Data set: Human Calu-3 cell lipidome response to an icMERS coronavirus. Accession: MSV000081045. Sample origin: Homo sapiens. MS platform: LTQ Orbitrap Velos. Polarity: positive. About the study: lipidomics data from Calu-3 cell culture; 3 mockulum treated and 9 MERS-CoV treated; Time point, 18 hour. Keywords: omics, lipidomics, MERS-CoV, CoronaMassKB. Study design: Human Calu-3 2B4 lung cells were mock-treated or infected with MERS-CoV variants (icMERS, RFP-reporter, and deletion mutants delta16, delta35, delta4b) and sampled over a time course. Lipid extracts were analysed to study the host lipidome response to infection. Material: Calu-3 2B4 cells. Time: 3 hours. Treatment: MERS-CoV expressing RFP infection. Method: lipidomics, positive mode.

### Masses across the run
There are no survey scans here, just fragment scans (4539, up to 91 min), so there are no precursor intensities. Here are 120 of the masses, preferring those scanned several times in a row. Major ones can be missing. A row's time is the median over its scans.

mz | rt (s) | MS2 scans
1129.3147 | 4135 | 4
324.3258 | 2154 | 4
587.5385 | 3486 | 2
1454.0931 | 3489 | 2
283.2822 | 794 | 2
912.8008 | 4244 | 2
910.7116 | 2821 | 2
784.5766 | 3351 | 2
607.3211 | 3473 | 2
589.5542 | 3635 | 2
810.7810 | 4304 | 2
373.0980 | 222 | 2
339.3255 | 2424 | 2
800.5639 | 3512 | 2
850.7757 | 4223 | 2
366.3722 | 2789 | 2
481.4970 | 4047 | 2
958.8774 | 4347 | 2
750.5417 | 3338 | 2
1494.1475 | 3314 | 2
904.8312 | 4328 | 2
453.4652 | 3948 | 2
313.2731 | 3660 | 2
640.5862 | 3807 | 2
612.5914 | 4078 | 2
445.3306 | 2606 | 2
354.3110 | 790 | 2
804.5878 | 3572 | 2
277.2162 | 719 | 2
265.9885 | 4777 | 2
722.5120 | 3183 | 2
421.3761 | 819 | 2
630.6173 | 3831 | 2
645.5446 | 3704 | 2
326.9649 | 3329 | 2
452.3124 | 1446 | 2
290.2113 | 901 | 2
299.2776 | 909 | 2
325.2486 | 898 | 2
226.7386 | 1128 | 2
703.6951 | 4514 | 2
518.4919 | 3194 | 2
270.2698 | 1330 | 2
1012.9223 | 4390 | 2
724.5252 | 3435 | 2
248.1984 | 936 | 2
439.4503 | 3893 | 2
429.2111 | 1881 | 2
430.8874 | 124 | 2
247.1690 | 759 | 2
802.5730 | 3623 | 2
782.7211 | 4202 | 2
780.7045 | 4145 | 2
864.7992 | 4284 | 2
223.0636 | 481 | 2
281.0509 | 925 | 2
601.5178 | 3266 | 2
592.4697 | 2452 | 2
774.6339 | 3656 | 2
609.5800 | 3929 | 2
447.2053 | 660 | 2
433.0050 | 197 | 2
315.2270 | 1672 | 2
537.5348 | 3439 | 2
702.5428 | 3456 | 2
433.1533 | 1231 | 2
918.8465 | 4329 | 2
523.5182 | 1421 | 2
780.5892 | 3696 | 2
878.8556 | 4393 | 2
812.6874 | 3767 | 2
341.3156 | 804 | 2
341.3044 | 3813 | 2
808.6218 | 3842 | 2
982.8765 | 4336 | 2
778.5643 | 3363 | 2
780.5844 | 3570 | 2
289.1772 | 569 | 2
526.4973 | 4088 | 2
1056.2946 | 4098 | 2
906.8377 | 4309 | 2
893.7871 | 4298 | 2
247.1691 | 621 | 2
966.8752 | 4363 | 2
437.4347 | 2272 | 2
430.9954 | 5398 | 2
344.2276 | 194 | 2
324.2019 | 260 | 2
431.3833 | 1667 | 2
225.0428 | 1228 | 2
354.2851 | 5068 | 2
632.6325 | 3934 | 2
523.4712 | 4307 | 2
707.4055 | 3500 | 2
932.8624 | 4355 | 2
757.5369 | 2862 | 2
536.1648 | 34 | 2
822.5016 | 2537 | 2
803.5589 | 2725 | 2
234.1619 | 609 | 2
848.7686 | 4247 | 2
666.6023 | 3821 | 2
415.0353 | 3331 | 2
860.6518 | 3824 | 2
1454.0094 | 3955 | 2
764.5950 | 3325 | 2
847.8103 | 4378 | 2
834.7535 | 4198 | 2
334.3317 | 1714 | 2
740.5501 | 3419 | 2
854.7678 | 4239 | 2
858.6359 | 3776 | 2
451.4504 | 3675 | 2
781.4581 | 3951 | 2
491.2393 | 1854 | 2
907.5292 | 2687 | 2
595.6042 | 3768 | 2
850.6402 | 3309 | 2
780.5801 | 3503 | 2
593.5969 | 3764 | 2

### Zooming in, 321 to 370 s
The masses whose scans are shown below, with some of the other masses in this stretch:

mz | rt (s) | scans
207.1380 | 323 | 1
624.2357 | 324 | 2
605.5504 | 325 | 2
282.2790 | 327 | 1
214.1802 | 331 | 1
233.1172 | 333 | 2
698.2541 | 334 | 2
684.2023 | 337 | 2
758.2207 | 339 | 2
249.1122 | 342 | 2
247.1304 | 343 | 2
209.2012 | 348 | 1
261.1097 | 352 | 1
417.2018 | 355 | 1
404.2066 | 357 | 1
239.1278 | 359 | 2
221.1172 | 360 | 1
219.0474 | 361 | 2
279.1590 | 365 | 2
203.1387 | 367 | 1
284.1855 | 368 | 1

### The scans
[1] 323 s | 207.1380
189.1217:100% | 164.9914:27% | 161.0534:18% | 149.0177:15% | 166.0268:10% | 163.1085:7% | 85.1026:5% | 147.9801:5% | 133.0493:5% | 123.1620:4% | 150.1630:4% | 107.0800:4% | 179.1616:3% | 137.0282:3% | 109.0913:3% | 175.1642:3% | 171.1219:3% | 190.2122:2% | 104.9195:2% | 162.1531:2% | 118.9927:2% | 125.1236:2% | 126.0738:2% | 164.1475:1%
The ion is C13H19O2+. This scan alone may not settle the call. Much of the strong signal is not assigned to this ion.

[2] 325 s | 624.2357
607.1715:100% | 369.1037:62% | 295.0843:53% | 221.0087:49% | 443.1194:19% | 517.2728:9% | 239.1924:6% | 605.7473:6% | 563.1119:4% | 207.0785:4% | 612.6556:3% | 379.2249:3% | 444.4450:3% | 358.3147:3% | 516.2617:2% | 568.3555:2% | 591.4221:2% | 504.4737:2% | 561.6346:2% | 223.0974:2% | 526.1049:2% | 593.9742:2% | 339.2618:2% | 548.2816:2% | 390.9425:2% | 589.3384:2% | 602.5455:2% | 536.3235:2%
Reads as siloxane background ion. This scan alone may not settle the call.

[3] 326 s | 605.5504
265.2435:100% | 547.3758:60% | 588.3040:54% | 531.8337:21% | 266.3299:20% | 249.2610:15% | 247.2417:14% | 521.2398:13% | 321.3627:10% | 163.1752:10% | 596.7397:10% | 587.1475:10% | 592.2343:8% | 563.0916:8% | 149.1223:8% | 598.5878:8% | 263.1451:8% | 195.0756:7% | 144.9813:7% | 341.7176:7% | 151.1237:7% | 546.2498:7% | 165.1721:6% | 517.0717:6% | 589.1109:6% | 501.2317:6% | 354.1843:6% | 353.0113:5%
The ion is C39H73O4+. This scan alone may not settle the call.

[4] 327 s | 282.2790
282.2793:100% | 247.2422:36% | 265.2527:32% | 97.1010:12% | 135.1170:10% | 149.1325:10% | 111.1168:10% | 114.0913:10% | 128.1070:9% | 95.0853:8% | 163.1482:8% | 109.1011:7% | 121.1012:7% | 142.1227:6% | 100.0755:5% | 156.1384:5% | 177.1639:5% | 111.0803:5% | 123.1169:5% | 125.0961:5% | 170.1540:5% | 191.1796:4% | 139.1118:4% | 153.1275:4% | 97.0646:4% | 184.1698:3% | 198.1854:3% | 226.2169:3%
A weak lead: FA 18:1 amide, C18H35NO, [M+H]+.
Fragment ions:
- 282.2793 = C18H36NO+ (precursor)
- 265.2527 = C18H33O+ (loss of NH3)
- 247.2422 = C18H31+ (loss of H2O + NH3)
- 226.2169 = C14H28NO+ (loss of C4H8)
- 198.1854 = C12H24NO+ (loss of C6H12)
- 184.1698 = C11H22NO+ (loss of C7H14)
- 170.1540 = C10H20NO+
- 156.1384 = C9H18NO+
- 153.1275 = C10H17O+
- 149.1325 = C11H17+
- 142.1227 = C8H16NO+
- 139.1118 = C9H15O+
- 135.1170 = C10H15+
- 128.1070 = C7H14NO+
- 125.0961 = C8H13O+
- 123.1169 = C9H15+
- 121.1012 = C9H13+
- 114.0913 = C6H12NO+
- 111.1168 = C8H15+
- 111.0803 = C7H11O+
- 109.1011 = C8H13+
- 100.0755 = C5H10NO+
- 97.1010 = C7H13+
- 97.0646 = C6H9O+
- 95.0853 = C7H11+

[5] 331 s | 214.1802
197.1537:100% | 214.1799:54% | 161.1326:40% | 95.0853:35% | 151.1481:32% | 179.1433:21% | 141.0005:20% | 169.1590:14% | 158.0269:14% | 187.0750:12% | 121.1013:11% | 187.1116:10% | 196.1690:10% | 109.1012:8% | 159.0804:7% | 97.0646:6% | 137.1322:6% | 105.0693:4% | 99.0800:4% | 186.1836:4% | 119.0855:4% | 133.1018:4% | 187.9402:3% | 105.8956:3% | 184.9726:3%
The ion is C12H24NO2+.
Fragment ions:
- 214.1799 = C12H24NO2+ (precursor)
- 197.1537 = C12H21O2+ (loss of NH3)
- 196.1690 = C12H22NO+ (loss of H2O)
- 179.1433 = C12H19O+ (loss of H2O + NH3)
- 169.1590 = C11H21O+ (loss of CH3NO)
- 161.1326 = C12H17+ (loss of 2 H2O + NH3)
- 151.1481 = C11H19+ (loss of CH5NO2)
- 137.1322 = C10H17+ (loss of C2H7NO2)
- 121.1013 = C9H13+
- 109.1012 = C8H13+
- 105.0693 = C8H9+
- 99.0800 = C6H11O+
- 97.0646 = C6H9O+
- 95.0853 = C7H11+

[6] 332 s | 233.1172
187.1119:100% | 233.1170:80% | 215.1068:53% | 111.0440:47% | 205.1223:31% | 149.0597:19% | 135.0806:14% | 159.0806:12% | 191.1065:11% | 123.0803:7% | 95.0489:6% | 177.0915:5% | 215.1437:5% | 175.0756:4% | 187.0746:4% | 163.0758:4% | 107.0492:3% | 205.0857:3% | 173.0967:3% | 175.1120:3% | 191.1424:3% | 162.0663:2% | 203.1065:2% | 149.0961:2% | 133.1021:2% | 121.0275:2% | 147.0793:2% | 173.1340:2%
Ion C14H17O3+, likely [M+H]+ of C14H16O3; structure open.
Fragment ions:
- 233.1170 = C14H17O3+ (precursor)
- 215.1068 = C14H15O2+ (loss of H2O)
- 205.1223 = C13H17O2+ (loss of CO)
- 191.1065 = C12H15O2+ (loss of C2H2O)
- 187.1119 = C13H15O+ (loss of CH2O2)
- 177.0915 = C11H13O2+ (loss of C3H4O)
- 175.0756 = C11H11O2+ (loss of C3H6O)
- 159.0806 = C11H11O+ (loss of C3H6O2)
- 149.0597 = C9H9O2+ (loss of C5H8O)
- 135.0806 = C9H11O+ (loss of C5H6O2)
- 123.0803 = C8H11O+
- 111.0440 = C6H7O2+
- 95.0489 = C6H7O+

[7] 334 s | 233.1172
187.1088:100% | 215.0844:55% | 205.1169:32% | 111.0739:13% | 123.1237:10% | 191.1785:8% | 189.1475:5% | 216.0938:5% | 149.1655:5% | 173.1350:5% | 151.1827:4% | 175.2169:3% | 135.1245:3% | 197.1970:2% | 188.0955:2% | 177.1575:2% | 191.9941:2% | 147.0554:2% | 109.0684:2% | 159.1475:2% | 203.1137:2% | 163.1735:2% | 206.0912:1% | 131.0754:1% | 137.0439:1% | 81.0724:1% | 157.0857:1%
The ion is C14H17O3+. This scan alone may not settle the call. Much of the strong signal is not assigned to this ion.

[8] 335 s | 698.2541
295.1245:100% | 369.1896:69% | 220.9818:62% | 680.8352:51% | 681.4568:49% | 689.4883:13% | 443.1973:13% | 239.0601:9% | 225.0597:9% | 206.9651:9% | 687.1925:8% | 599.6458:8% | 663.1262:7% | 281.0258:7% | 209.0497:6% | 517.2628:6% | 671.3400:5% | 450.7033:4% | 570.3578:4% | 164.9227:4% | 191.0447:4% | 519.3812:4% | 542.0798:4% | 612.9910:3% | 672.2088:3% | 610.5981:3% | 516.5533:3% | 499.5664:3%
Reads as siloxane background ion. This scan alone may not settle the call.

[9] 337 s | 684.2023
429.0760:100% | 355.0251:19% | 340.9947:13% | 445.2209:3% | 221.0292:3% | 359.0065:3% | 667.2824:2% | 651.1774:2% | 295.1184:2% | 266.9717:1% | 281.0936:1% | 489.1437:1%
Reads as siloxane background ion. This scan alone may not settle the call.

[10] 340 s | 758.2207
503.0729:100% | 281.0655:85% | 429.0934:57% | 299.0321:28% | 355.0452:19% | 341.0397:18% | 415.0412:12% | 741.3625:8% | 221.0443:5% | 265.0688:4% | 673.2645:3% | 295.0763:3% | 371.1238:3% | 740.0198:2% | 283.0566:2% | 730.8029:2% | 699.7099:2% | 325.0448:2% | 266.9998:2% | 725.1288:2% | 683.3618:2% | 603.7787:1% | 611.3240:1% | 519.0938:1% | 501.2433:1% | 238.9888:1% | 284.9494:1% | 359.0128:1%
Reads as siloxane background ion. This scan alone may not settle the call.

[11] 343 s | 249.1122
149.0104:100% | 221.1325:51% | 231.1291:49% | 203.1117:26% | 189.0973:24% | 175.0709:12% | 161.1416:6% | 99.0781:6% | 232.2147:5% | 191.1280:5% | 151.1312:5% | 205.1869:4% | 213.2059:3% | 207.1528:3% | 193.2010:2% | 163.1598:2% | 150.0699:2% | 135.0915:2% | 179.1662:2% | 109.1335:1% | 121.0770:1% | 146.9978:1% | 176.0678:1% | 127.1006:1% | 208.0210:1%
The ion is C14H17O4+. This scan alone may not settle the call. Much of the strong signal is not assigned to this ion.

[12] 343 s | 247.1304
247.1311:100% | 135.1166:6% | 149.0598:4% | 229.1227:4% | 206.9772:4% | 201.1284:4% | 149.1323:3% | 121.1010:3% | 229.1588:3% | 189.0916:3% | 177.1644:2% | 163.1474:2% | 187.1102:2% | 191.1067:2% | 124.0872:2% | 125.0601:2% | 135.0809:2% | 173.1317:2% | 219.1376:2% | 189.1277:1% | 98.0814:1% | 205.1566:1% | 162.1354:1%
Losses from the precursor: C2H4O2 to 187.1102. Low-mass fragments fit 173.1317 C13H17+, 149.1323 C11H17+, 135.1166 C10H15+, 135.0809 C9H11O+, 125.0601 C7H9O2+, 124.0872 C6H10N3+, 121.1010 C9H13+.

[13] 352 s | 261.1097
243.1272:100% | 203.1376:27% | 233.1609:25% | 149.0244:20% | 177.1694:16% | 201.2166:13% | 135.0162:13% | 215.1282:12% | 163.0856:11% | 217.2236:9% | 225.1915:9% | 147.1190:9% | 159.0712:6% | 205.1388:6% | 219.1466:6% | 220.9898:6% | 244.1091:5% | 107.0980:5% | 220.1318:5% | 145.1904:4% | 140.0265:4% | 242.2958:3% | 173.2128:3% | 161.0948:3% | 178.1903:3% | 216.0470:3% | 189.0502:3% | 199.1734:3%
Best ion formula, uncertain: C13H18NaO4+. This scan alone may not settle the call.

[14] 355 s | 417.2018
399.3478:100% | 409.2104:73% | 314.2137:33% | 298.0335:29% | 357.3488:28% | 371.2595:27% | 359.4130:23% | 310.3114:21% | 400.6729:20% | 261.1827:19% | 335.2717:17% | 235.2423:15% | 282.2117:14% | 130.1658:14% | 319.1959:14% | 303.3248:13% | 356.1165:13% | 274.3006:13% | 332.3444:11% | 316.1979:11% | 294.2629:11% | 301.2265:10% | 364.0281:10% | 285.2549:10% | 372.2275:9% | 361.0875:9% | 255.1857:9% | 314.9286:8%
Best ion formula, uncertain: C22H29N2O6+. Another ion of the same compound would help confirm this. Much of the strong signal is not assigned to this ion.

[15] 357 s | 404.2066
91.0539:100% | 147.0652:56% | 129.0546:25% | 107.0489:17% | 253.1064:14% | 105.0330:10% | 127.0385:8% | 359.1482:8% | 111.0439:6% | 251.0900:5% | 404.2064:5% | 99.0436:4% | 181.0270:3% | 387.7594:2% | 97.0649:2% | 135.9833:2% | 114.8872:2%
The ion is C22H30NO6+.
Fragment ions:
- 404.2064 = C22H30NO6+ (precursor)
- 359.1482 = C20H23O6+ (loss of C2H7N)
- 253.1064 = C13H17O5+
- 147.0652 = C6H11O4+
- 129.0546 = C6H9O3+
- 127.0385 = C6H7O3+
- 111.0439 = C6H7O2+
- 107.0489 = C7H7O+
- 105.0330 = C7H5O+
- 99.0436 = C5H7O2+
- 91.0539 = C7H7+

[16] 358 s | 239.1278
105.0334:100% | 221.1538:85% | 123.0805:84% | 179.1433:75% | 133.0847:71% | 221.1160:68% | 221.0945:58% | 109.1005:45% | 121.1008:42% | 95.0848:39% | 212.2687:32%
Best ion formula, uncertain: C13H19O4+.
Fragment ions:
- 123.0805 = C8H11O+
- 121.1008 = C9H13+
- 109.1005 = C8H13+
- 105.0334 = C7H5O+
- 95.0848 = C7H11+

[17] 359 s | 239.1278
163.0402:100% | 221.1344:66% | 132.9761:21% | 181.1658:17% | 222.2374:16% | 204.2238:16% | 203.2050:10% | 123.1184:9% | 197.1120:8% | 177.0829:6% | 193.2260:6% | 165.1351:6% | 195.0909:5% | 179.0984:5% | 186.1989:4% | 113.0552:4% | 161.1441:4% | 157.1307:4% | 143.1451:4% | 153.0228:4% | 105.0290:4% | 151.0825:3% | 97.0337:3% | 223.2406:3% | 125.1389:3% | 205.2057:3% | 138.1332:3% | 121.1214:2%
Best ion formula, uncertain: C13H19O4+. This scan alone may not settle the call. Much of the strong signal is not assigned to this ion.

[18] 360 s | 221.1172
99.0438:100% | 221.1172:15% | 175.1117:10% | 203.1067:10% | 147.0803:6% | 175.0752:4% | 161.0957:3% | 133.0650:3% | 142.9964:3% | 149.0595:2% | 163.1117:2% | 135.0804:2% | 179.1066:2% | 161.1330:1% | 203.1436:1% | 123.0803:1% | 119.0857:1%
The ion is C13H17O3+.
Fragment ions:
- 221.1172 = C13H17O3+ (precursor)
- 203.1067 = C13H15O2+ (loss of H2O)
- 175.1117 = C12H15O+ (loss of CH2O2)
- 175.0752 = C11H11O2+ (loss of C2H6O)
- 147.0803 = C10H11O+ (loss of C3H6O2)
- 99.0438 = C5H7O2+

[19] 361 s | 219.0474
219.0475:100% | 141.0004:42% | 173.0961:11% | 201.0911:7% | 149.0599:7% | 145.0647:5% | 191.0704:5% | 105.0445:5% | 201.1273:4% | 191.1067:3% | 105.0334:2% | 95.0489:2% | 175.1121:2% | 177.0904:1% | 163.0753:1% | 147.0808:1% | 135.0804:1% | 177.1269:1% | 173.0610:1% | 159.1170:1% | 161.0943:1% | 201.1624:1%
Likely Diphenylsulfone, O=S(=O)(c1ccccc1)c1ccccc1 (C12H10O2S, [M+H]+). Likely class: Benzene and substituted derivatives.
Chance of each structure for C12H10O2S [M+H]+:
- Diphenylsulfone, O=S(=O)(c1ccccc1)c1ccccc1 89%
- other 11%
Fragment ions:
- 219.0475 = C12H11O2S+ (precursor)
- 149.0599 = C9H9O2+ (loss of C3H2S)
- 145.0647 = C10H9O+ (loss of C2H2OS)
- 141.0004 = C6H5O2S+ (loss of C6H6)
- 105.0334 = C7H5O+
- 95.0489 = C6H7O+

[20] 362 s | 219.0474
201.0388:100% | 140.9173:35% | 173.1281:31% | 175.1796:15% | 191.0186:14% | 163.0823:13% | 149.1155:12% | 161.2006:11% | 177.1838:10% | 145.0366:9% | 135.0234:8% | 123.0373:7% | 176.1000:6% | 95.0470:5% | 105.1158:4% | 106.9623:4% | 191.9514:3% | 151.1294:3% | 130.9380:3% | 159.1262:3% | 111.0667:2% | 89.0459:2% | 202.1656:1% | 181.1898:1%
Best ion formula, uncertain: C6H12NaO7+. Much of the strong signal is not assigned to this ion.

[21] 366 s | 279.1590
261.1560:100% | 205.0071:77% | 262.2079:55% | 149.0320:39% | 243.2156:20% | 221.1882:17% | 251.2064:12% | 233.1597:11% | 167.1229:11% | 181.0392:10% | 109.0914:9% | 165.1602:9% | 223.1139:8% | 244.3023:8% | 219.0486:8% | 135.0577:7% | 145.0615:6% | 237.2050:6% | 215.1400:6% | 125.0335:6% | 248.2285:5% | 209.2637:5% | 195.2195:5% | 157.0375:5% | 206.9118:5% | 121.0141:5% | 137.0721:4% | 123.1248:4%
The ion is C16H23O4+. This scan alone may not settle the call. Much of the strong signal is not assigned to this ion.

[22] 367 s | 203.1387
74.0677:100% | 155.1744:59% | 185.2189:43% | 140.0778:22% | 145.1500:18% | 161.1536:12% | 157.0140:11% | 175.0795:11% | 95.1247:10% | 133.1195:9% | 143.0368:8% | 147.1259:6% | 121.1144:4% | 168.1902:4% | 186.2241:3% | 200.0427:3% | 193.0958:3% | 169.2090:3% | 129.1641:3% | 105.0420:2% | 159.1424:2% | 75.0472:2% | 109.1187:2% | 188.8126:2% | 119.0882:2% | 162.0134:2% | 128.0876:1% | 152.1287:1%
Best ion formula, uncertain: C9H19N2O3+. This scan alone may not settle the call. Much of the strong signal is not assigned to this ion.

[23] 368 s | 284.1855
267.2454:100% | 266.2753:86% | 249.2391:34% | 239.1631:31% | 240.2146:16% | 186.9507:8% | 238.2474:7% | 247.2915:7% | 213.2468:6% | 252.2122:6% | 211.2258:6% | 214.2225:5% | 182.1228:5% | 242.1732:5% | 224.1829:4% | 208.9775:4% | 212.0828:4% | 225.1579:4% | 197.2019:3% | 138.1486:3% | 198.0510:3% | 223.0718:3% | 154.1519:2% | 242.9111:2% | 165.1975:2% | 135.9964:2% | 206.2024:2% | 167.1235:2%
Best ion formula, uncertain: C15H26NO4+. Much of the strong signal is not assigned to this ion.

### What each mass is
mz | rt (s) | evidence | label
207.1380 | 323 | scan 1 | probably C13H19O2+ (the spectrum may be mixed)
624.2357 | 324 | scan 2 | probably a siloxane background ion
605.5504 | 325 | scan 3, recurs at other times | probably C39H73O4+ (perhaps background, or a peak's tail)
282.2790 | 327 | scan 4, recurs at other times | tentatively FA 18:1 amide, C18H35NO [M+H]+, usually a lab contaminant (perhaps background, or a peak's tail)
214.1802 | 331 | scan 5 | C12H24NO2+
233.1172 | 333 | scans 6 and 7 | probably C14H16O3 [M+H]+
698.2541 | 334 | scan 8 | probably a siloxane background ion
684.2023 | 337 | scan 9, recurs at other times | probably a siloxane background ion (perhaps background, or a peak's tail)
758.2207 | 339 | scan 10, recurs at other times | probably a siloxane background ion (perhaps background, or a peak's tail)
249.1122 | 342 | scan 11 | probably C14H17O4+ (the spectrum may be mixed)
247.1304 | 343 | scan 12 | unknown
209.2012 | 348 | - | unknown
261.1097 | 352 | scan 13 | tentatively C13H18NaO4+
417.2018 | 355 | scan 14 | tentatively C22H29N2O6+ (the spectrum may be mixed)
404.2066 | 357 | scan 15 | C22H30NO6+
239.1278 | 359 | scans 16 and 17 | tentatively C13H19O4+
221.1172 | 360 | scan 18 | C13H17O3+
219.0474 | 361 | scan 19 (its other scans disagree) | likely Diphenylsulfone, C12H10O2S [M+H]+, usually a lab contaminant
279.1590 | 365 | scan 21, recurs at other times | probably C16H23O4+ (the spectrum may be mixed) (perhaps background, or a peak's tail)
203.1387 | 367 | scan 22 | tentatively C9H19N2O3+ (the spectrum may be mixed)
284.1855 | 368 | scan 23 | tentatively C15H26NO4+ (the spectrum may be mixed)